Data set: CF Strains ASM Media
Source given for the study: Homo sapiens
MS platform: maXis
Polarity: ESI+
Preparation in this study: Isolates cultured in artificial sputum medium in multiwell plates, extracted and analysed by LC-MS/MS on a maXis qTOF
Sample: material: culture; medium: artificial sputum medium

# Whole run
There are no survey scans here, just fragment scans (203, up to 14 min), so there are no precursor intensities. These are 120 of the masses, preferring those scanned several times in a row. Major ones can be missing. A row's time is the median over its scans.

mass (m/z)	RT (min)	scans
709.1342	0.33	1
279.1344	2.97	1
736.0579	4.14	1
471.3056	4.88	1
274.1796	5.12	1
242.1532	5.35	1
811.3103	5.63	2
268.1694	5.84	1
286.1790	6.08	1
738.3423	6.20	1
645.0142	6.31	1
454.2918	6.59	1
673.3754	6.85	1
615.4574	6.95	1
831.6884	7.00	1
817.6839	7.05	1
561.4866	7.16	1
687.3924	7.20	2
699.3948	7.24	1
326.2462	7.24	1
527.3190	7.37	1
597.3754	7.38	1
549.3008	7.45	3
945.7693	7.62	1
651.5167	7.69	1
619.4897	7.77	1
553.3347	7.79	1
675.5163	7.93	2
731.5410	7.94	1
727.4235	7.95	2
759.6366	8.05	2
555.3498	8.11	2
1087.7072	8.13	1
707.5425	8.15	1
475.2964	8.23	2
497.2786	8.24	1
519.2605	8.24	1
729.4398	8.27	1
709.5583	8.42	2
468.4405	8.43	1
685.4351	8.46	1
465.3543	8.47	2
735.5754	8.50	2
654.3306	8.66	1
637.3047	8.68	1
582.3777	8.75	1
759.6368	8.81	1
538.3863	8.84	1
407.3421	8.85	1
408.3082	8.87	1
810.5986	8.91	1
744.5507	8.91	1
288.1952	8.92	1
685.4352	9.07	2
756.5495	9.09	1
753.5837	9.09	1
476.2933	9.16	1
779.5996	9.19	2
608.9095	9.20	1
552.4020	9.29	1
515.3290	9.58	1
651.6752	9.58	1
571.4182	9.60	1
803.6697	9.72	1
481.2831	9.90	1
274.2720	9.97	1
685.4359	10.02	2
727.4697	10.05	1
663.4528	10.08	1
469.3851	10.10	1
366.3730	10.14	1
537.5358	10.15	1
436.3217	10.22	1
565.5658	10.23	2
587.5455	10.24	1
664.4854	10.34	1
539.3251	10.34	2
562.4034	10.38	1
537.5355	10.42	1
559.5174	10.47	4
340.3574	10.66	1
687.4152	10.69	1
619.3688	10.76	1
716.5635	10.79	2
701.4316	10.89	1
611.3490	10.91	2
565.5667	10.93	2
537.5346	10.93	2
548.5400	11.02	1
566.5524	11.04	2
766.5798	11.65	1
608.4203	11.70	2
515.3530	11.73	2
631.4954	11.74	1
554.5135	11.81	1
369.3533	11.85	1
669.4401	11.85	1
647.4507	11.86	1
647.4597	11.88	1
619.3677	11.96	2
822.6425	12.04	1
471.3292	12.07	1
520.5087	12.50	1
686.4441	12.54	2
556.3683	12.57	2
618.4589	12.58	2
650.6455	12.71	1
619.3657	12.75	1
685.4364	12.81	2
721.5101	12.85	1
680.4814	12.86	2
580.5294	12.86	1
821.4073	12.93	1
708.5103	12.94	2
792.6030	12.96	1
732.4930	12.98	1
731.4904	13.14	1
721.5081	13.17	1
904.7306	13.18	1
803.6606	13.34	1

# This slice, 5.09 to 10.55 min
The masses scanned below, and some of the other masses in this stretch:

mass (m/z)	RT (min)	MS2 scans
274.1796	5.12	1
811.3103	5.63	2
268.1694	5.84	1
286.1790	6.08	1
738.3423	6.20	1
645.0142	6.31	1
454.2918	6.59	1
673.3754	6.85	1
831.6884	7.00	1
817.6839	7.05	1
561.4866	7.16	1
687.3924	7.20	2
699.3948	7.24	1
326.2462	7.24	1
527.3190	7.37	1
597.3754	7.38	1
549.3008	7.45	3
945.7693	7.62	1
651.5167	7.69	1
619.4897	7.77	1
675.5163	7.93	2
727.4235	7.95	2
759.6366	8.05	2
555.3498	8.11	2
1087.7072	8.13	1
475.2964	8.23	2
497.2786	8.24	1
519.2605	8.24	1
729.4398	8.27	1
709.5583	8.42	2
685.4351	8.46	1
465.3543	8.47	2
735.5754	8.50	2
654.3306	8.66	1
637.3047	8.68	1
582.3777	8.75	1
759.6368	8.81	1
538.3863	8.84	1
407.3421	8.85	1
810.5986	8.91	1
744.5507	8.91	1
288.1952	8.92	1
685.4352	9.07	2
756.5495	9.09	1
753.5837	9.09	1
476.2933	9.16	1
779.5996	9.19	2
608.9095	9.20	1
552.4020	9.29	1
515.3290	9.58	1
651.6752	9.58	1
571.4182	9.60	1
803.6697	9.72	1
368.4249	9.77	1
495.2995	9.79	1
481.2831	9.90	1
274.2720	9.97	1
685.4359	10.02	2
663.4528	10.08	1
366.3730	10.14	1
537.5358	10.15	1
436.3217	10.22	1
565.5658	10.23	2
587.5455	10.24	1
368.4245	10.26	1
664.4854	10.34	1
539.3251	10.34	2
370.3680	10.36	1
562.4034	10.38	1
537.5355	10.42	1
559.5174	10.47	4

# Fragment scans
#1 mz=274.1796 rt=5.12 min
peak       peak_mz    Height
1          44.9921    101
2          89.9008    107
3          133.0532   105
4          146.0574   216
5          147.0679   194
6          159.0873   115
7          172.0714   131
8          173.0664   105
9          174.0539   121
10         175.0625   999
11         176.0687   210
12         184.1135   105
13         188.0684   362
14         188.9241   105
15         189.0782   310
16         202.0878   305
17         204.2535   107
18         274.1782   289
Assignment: Assigned ions: 202.0878 C12H12NO2+, 184.1135 C13H14N+, 174.0539 C10H8NO2+. C17H24NO2+; most likely C17H23NO2 as [M+H]+. No structure assigned. (p = 0.98).
Possible structures for C17H23NO2 [M+H]+ (probability): 3-hydroxy-2-octyl-1H-quinolin-4-one, CCCCCCCCc1nc2ccccc2c(O)c1O (in silico): 6%; 1-hydroxy-2-octylquinolin-4-one, CCCCCCCCc1cc(=O)c2ccccc2n1O: 5%; none of these: 89%

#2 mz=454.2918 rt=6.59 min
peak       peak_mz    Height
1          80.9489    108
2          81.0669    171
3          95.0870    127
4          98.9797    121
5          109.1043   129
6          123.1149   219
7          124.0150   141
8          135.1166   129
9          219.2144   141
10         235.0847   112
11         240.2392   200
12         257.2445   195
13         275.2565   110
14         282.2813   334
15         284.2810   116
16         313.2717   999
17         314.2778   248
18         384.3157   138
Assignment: Assigned product ions: 313.2717 C19H37O3+, 282.2813 C18H36NO+, 124.0150 C2H7NO3P+. lysophosphatidylethanolamine; LPE 16:0; C21H44NO7P; [M+H]+. The spectrum gives chain length, not branching or attachment site.

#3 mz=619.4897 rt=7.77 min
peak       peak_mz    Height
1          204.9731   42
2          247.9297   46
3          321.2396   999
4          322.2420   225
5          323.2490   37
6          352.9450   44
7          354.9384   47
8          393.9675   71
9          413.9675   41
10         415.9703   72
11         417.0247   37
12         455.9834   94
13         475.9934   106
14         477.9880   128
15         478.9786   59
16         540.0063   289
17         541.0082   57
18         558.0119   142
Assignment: Composition C36H68NaO6+; not identified further. (p = 0.90)

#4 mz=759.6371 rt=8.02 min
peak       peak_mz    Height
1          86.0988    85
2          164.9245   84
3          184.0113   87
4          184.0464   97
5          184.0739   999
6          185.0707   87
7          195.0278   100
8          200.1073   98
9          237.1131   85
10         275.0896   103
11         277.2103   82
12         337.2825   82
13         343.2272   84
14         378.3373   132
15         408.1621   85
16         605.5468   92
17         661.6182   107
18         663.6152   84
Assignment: Assigned product ions: 663.6152 C38H84N2O4P+, 378.3373 C24H44NO2+, 337.2825 C20H37N2O2+, 200.1073 C13H14NO+, 185.0707 C11H9N2O+, 184.0739 C5H15NO4P+. SM 38:1;O2, C43H87N2O6P, [M+H]+; sphingomyelin by its class-specific fragments.

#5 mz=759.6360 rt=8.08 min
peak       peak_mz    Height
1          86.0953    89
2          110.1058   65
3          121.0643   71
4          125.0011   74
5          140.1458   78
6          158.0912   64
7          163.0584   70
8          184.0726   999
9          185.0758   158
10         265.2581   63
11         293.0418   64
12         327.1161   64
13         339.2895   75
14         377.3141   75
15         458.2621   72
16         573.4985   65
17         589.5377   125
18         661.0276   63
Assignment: Assigned ions: 339.2895 C21H39O3+, 184.0726 C5H15NO4P+, 86.0953 C5H12N+. Level 3: SM 38:1;O2 | C43H87N2O6P | [M+H]+. Only the total of carbons and double bonds is known.

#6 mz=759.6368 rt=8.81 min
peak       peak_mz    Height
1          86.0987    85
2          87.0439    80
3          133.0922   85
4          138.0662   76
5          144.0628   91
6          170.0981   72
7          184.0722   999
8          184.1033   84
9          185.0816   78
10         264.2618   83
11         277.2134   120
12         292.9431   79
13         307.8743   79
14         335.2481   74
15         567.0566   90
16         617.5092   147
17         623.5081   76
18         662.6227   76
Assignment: Fragment formulas: 662.6227 C39H85NO4P+, 623.5081 C33H72N2O6P+, 184.0722 C5H15NO4P+, 87.0439 C4H7O2+. SM 38:1;O2, C43H87N2O6P, [M+H]+; sphingomyelin by its class-specific fragments.

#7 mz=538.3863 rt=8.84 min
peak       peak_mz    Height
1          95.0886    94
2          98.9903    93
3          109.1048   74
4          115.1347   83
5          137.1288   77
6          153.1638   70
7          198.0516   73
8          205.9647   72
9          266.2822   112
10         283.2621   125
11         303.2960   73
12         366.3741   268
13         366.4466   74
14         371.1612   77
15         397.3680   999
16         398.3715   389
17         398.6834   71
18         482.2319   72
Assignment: Peaks explained: 397.3680 C25H49O3+, 366.3741 C24H48NO+, 283.2621 C18H35O2+, 266.2822 C18H36N+, 198.0516 C5H13NO5P+, 153.1638 C11H21+. LPE 22:0, C27H56NO7P, [M+H]+; lysophosphatidylethanolamine by its class-specific fragments.

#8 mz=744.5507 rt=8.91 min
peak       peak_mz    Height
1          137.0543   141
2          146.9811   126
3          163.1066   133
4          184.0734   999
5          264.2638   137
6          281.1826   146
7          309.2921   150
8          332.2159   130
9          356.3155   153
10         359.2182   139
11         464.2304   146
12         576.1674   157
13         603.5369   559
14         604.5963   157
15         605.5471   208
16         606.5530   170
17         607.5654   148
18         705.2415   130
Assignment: Assigned ions: 603.5369 C39H71O4+, 184.0734 C5H15NO4P+. Tentative composition C41H79NO8P+. (p = 0.58)

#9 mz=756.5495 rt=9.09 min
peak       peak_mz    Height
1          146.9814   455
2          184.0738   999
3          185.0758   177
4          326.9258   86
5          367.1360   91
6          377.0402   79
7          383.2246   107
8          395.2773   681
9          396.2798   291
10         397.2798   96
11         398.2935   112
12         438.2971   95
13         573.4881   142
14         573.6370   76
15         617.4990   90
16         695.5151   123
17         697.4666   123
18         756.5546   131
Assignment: Assigned ions: 395.2773 C23H39O5+, 184.0738 C5H15NO4P+. Tentative composition C42H79NO8P+. (p = 0.58)

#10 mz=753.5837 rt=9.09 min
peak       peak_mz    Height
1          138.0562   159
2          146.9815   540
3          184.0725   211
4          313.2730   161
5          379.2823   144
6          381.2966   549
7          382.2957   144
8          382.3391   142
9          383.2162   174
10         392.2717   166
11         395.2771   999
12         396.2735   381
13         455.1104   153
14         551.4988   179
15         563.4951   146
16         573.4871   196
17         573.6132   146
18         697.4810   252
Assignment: Small ions: 138.0562 C7H8NO2+. Formula: undetermined. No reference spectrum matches.

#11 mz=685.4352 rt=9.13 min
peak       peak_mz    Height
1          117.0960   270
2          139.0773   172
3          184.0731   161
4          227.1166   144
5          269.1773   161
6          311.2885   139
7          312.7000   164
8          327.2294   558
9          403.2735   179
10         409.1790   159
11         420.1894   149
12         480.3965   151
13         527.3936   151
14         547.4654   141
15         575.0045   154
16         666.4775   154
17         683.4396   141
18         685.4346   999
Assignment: Composition C42H63NaO4P+; not identified further. This ion alone may not settle the call.

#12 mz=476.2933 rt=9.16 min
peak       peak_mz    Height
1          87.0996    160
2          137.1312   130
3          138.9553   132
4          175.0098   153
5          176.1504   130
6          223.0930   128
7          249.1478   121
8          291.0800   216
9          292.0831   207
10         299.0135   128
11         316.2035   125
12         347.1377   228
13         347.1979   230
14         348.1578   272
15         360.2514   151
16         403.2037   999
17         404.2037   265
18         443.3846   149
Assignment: Formula: undetermined. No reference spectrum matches.

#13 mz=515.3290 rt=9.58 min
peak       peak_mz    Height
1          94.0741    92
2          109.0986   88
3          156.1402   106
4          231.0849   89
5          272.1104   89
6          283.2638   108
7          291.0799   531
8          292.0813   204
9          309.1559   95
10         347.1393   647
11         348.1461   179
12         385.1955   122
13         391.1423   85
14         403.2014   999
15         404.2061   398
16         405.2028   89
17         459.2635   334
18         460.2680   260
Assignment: Losses from the precursor: C4H8 to 459.2635. Assigned ions: 403.2014 C23H32O4P+, 347.1393 C19H24O4P+, 291.0799 C15H16O4P+. C31H48O4P+; most likely C31H47O4P as [M+H]+. No structure assigned. (p = 0.82).
Possible structures for C31H47O4P [M+H]+ (probability): CC(=O)CP(=O)(Oc1ccc(C(C)(C)C)cc1C(C)(C)C)Oc1ccc(C(C)(C)C)cc1C(C)(C)C (in silico): 6%; CC(C)(C)c1cc2c(c(C(C)(C)C)c1)OP(=O)(O)Oc1c(cc(C(C)(C)C)cc1C(C)(C)C)CCC2: 6%; none of these: 88%

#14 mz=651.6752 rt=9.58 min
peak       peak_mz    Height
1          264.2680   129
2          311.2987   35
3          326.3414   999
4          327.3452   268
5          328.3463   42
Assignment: C42H87N2O2+; most likely C21H43NO as [2M+H]+. No structure assigned. This ion alone may not settle the call. (p = 0.72)

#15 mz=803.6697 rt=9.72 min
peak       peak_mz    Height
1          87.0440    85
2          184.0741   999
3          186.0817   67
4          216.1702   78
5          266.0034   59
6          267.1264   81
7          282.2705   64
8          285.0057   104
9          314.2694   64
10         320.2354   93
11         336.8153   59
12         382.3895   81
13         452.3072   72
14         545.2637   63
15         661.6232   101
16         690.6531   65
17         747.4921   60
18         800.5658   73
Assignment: Tentative composition C45H92N2O7P+. A better scan would help confirm this. (p = 0.72)

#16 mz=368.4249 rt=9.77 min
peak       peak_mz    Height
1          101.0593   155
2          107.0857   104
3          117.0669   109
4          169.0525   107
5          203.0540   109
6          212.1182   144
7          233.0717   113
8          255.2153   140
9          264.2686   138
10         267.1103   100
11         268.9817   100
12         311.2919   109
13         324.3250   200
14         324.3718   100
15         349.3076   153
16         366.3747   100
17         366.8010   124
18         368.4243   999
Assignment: Tentative composition C25H54N+. Much of the strong signal is not assigned to this ion.

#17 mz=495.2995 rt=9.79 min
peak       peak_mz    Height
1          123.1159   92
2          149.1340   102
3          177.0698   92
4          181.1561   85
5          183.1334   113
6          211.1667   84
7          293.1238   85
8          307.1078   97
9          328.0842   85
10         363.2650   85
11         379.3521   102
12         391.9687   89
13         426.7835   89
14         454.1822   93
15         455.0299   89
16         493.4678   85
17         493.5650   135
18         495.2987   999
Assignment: Composition C29H45NaO3P+; not identified further. This ion alone may not settle the call.

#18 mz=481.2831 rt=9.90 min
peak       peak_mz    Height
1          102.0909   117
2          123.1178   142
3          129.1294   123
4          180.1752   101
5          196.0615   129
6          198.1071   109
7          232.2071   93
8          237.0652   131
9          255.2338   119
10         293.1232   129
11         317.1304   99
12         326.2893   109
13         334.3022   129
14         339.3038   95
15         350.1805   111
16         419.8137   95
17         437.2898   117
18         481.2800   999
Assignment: Composition C28H43NaO3P+; not identified further. This ion alone may not settle the call.

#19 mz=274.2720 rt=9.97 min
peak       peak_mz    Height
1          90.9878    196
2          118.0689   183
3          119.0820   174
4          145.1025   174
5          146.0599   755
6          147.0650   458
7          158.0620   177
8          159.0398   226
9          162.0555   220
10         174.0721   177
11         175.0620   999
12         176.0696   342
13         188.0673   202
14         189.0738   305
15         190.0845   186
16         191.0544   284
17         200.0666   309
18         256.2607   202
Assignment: Losses from the precursor: H2O to 256.2607. Formula: undetermined. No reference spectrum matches.

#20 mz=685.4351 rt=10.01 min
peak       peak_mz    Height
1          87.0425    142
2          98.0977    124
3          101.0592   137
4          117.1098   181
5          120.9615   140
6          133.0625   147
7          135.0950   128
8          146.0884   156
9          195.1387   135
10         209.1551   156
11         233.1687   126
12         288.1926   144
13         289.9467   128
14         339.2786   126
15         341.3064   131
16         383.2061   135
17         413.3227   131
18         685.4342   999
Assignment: Tentative composition C42H63NaO4P+. This ion alone may not settle the call.

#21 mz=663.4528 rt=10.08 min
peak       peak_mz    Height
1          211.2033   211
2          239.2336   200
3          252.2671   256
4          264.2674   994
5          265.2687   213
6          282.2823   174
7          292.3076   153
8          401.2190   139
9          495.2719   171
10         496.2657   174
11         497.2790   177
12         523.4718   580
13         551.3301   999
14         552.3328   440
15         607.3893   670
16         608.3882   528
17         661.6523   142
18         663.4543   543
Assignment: Losses from the precursor: C4H8 to 607.3893. Composition C42H64O4P+; not identified further. A better scan would help confirm this. Much of the strong signal is not assigned to this ion.

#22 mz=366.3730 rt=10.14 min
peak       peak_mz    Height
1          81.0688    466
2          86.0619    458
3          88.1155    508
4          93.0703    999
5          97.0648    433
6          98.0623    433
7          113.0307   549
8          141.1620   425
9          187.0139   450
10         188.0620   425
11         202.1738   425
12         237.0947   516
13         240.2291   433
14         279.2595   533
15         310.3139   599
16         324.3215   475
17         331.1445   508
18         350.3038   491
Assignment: Assigned product ions: 97.0648 C6H9O+, 93.0703 C7H9+, 81.0688 C6H9+. Tentative composition C24H48NO+. Much of the strong signal is not assigned to this ion.

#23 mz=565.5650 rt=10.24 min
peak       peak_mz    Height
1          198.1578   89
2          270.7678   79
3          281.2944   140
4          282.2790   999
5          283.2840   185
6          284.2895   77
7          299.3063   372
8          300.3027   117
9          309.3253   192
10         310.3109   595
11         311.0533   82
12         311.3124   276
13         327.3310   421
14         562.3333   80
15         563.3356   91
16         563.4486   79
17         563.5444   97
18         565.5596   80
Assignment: C36H73N2O2+; most likely C36H72N2O2 as [M+H]+. No structure assigned. A better scan would help confirm this. (p = 0.74).
Possible structures for C36H72N2O2 [M+H]+ (probability): N-[2-(hexadecanoylamino)ethyl]octadecanamide, CCCCCCCCCCCCCCCCCC(=O)NCCNC(=O)CCCCCCCCCCCCCCC: 15%; N-[4-(hexadecanoylamino)butyl]hexadecanamide, CCCCCCCCCCCCCCCC(=O)NCCCCNC(=O)CCCCCCCCCCCCCCC: 7%; none of these: 78%

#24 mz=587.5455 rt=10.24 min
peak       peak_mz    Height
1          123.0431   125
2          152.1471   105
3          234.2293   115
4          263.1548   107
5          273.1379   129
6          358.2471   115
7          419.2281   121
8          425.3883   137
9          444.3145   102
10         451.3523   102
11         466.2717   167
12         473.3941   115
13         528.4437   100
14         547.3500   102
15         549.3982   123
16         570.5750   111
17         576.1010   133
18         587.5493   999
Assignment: Appears at about the same time as scan 23, and the two masses fit one molecule, C36H72N2O2, as [M+H]+ there and [M+Na]+ here. The ion is then C36H72N2NaO2+.

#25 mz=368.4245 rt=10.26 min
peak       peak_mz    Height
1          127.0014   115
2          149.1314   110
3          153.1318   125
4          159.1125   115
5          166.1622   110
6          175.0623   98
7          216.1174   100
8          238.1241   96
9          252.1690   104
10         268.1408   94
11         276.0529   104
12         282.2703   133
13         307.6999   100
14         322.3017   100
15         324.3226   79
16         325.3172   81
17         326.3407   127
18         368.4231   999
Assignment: Tentative composition C25H54N+. A better scan would help confirm this.

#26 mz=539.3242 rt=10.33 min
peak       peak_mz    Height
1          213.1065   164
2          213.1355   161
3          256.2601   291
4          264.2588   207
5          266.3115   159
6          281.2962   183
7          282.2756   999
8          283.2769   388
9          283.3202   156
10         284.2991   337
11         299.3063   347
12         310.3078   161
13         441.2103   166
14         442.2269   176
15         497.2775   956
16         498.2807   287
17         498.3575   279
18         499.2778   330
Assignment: Losses from the precursor: C3H6 to 497.2775. Tentative composition C31H49NaO4P+. This ion alone may not settle the call. Much of the strong signal is not assigned to this ion.

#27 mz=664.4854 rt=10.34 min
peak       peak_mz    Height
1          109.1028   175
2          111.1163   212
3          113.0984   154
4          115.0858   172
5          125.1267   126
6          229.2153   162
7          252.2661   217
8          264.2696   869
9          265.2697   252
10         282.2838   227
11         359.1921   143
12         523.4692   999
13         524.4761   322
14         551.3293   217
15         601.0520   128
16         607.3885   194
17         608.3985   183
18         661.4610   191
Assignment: Losses from the precursor: C2H8NO4P to 523.4692. Tentative composition C35H71NO8P+. A better scan would help confirm this.

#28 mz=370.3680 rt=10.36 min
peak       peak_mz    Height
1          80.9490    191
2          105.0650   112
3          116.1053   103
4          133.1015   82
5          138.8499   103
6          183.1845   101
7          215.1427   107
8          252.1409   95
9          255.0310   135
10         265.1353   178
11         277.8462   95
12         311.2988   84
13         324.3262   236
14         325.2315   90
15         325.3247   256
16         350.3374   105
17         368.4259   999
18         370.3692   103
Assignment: Losses from the precursor: C2H6O to 324.3262. Small ions: 133.1015 C10H13+, 105.0650 C3H9N2O2+. Formula: undetermined. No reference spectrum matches.

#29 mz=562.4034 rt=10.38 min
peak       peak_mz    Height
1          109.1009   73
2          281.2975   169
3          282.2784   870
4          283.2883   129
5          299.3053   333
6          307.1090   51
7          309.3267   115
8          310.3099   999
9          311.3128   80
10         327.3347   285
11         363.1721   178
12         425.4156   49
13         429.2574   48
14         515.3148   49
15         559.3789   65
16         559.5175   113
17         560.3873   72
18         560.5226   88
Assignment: Fragment formulas: 425.4156 C31H53+, 363.1721 C20H28O4P+, 310.3099 C20H40NO+, 307.1090 C16H20O4P+, 282.2784 C18H36NO+, 109.1009 C8H13+. Tentative composition C33H57NO4P+. (p = 0.52).
Possible structures for C33H53O4P [M+NH4]+ (probability): bis(2,4-ditert-butylphenyl) pentyl phosphate, CCCCCOP(=O)(Oc1ccc(C(C)(C)C)cc1C(C)(C)C)Oc1ccc(C(C)(C)C)cc1C(C)(C)C: 12%; none of these: 88%

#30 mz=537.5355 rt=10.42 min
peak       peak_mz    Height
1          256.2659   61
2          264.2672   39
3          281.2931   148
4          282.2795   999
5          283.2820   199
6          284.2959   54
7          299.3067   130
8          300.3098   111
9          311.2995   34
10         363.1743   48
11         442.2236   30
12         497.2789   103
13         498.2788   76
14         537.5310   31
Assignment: Tentatively N-[2-(hexadecanoylamino)ethyl]hexadecanamide, CCCCCCCCCCCCCCCC(=O)NCCNC(=O)CCCCCCCCCCCCCCC or a related isomer (C34H68N2O2, [M+H]+). A better scan would help confirm this. (p = 0.56)

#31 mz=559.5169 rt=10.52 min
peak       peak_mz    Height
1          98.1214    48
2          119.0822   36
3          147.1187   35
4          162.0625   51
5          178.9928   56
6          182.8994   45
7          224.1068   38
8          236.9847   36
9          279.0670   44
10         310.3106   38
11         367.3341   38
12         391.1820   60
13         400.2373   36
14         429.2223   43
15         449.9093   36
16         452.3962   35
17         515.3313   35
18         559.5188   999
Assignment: Elutes with scan 30, and together they fit one molecule, C34H68N2O2, as [M+H]+ there and [M+Na]+ here. That would make the ion C34H68N2NaO2+.

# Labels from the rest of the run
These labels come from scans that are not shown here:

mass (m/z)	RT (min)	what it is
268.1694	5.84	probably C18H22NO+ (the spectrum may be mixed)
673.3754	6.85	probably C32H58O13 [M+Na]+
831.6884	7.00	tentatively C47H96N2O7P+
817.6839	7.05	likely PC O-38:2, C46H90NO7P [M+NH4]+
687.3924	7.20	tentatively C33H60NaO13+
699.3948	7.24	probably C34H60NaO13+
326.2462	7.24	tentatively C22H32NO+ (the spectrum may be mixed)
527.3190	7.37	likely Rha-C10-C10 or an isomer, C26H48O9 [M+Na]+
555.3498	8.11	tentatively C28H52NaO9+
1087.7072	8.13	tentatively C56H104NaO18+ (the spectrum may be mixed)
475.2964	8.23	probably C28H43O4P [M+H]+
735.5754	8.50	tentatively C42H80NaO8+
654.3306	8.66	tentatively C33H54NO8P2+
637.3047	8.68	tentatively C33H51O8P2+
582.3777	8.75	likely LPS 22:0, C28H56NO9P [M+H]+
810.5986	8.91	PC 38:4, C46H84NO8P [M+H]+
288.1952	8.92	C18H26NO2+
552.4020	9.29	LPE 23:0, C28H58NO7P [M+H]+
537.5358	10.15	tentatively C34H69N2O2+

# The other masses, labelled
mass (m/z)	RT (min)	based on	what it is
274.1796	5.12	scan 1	probably C17H23NO2 [M+H]+
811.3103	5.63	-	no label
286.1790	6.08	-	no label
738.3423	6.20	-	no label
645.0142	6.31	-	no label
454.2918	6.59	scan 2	LPE 16:0, C21H44NO7P [M+H]+
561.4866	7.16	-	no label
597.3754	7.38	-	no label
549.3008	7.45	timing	probably [M+2Na-H]+ of the molecule that gives 527.3190 (likely Rha-C10-C10 or an isomer)
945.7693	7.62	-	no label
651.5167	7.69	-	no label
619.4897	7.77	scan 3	C36H68NaO6+
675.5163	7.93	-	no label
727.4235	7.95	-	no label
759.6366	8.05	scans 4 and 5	SM 38:1;O2, C43H87N2O6P [M+H]+
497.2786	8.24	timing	probably [M+Na]+ of the molecule that gives 475.2964 (C28H43O4P)
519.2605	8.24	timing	probably [M+2Na-H]+ of the molecule that gives 475.2964 (C28H43O4P)
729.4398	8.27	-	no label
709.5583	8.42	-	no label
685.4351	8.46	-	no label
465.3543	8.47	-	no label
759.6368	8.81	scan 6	SM 38:1;O2, C43H87N2O6P [M+H]+
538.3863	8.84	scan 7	LPE 22:0, C27H56NO7P [M+H]+
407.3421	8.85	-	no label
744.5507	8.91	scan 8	tentatively C41H79NO8P+
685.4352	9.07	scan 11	probably C42H63NaO4P+
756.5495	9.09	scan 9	tentatively C42H79NO8P+
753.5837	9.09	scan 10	no label
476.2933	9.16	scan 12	no label
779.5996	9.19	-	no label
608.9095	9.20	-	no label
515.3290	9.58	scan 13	probably C31H47O4P [M+H]+
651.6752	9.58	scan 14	probably C21H43NO [2M+H]+
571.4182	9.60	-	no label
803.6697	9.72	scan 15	tentatively C45H92N2O7P+
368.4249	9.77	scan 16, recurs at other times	tentatively C25H54N+ (the spectrum may be mixed) (perhaps background, or a peak's tail)
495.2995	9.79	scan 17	probably C29H45NaO3P+
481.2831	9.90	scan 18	probably C28H43NaO3P+
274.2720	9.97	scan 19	no label
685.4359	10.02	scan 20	tentatively C42H63NaO4P+
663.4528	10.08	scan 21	probably C42H64O4P+ (the spectrum may be mixed)
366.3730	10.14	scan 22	tentatively C24H48NO+ (the spectrum may be mixed)
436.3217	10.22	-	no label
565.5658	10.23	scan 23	probably C36H72N2O2 [M+H]+
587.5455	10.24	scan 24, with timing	probably [M+Na]+ of the molecule that gives 565.5658 (C36H72N2O2)
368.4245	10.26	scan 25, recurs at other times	tentatively C25H54N+ (perhaps background, or a peak's tail)
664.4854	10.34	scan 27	tentatively C35H71NO8P+
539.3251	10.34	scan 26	tentatively C31H49NaO4P+ (the spectrum may be mixed)
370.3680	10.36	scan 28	no label
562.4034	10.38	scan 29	tentatively C33H57NO4P+
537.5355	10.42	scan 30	tentatively N-[2-(hexadecanoylamino)ethyl]hexadecanamide or an isomer, C34H68N2O2 [M+H]+, usually a lab contaminant
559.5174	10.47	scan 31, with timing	probably [M+Na]+ of the molecule that gives 537.5355 (tentatively N-[2-(hexadecanoylamino)ethyl]hexadecanamide or an isomer), usually a lab contaminant

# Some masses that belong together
- At 7.37 min, 2 masses probably come from one molecule, likely Rha-C10-C10 or an isomer (C26H48O9): 527.3190 [M+Na]+ and 549.3008 [M+2Na-H]+.
- At 8.23 min, 3 masses probably come from one molecule, C28H43O4P: 475.2964 [M+H]+, 497.2786 [M+Na]+ and 519.2605 [M+2Na-H]+.
- At 10.23 min, 2 masses probably come from one molecule, C36H72N2O2: 565.5658 [M+H]+ and 587.5455 [M+Na]+.
- At 10.42 min, 2 masses probably come from one molecule, tentatively N-[2-(hexadecanoylamino)ethyl]hexadecanamide or an isomer (C34H68N2O2), usually a lab contaminant: 537.5355 [M+H]+ and 559.5174 [M+Na]+.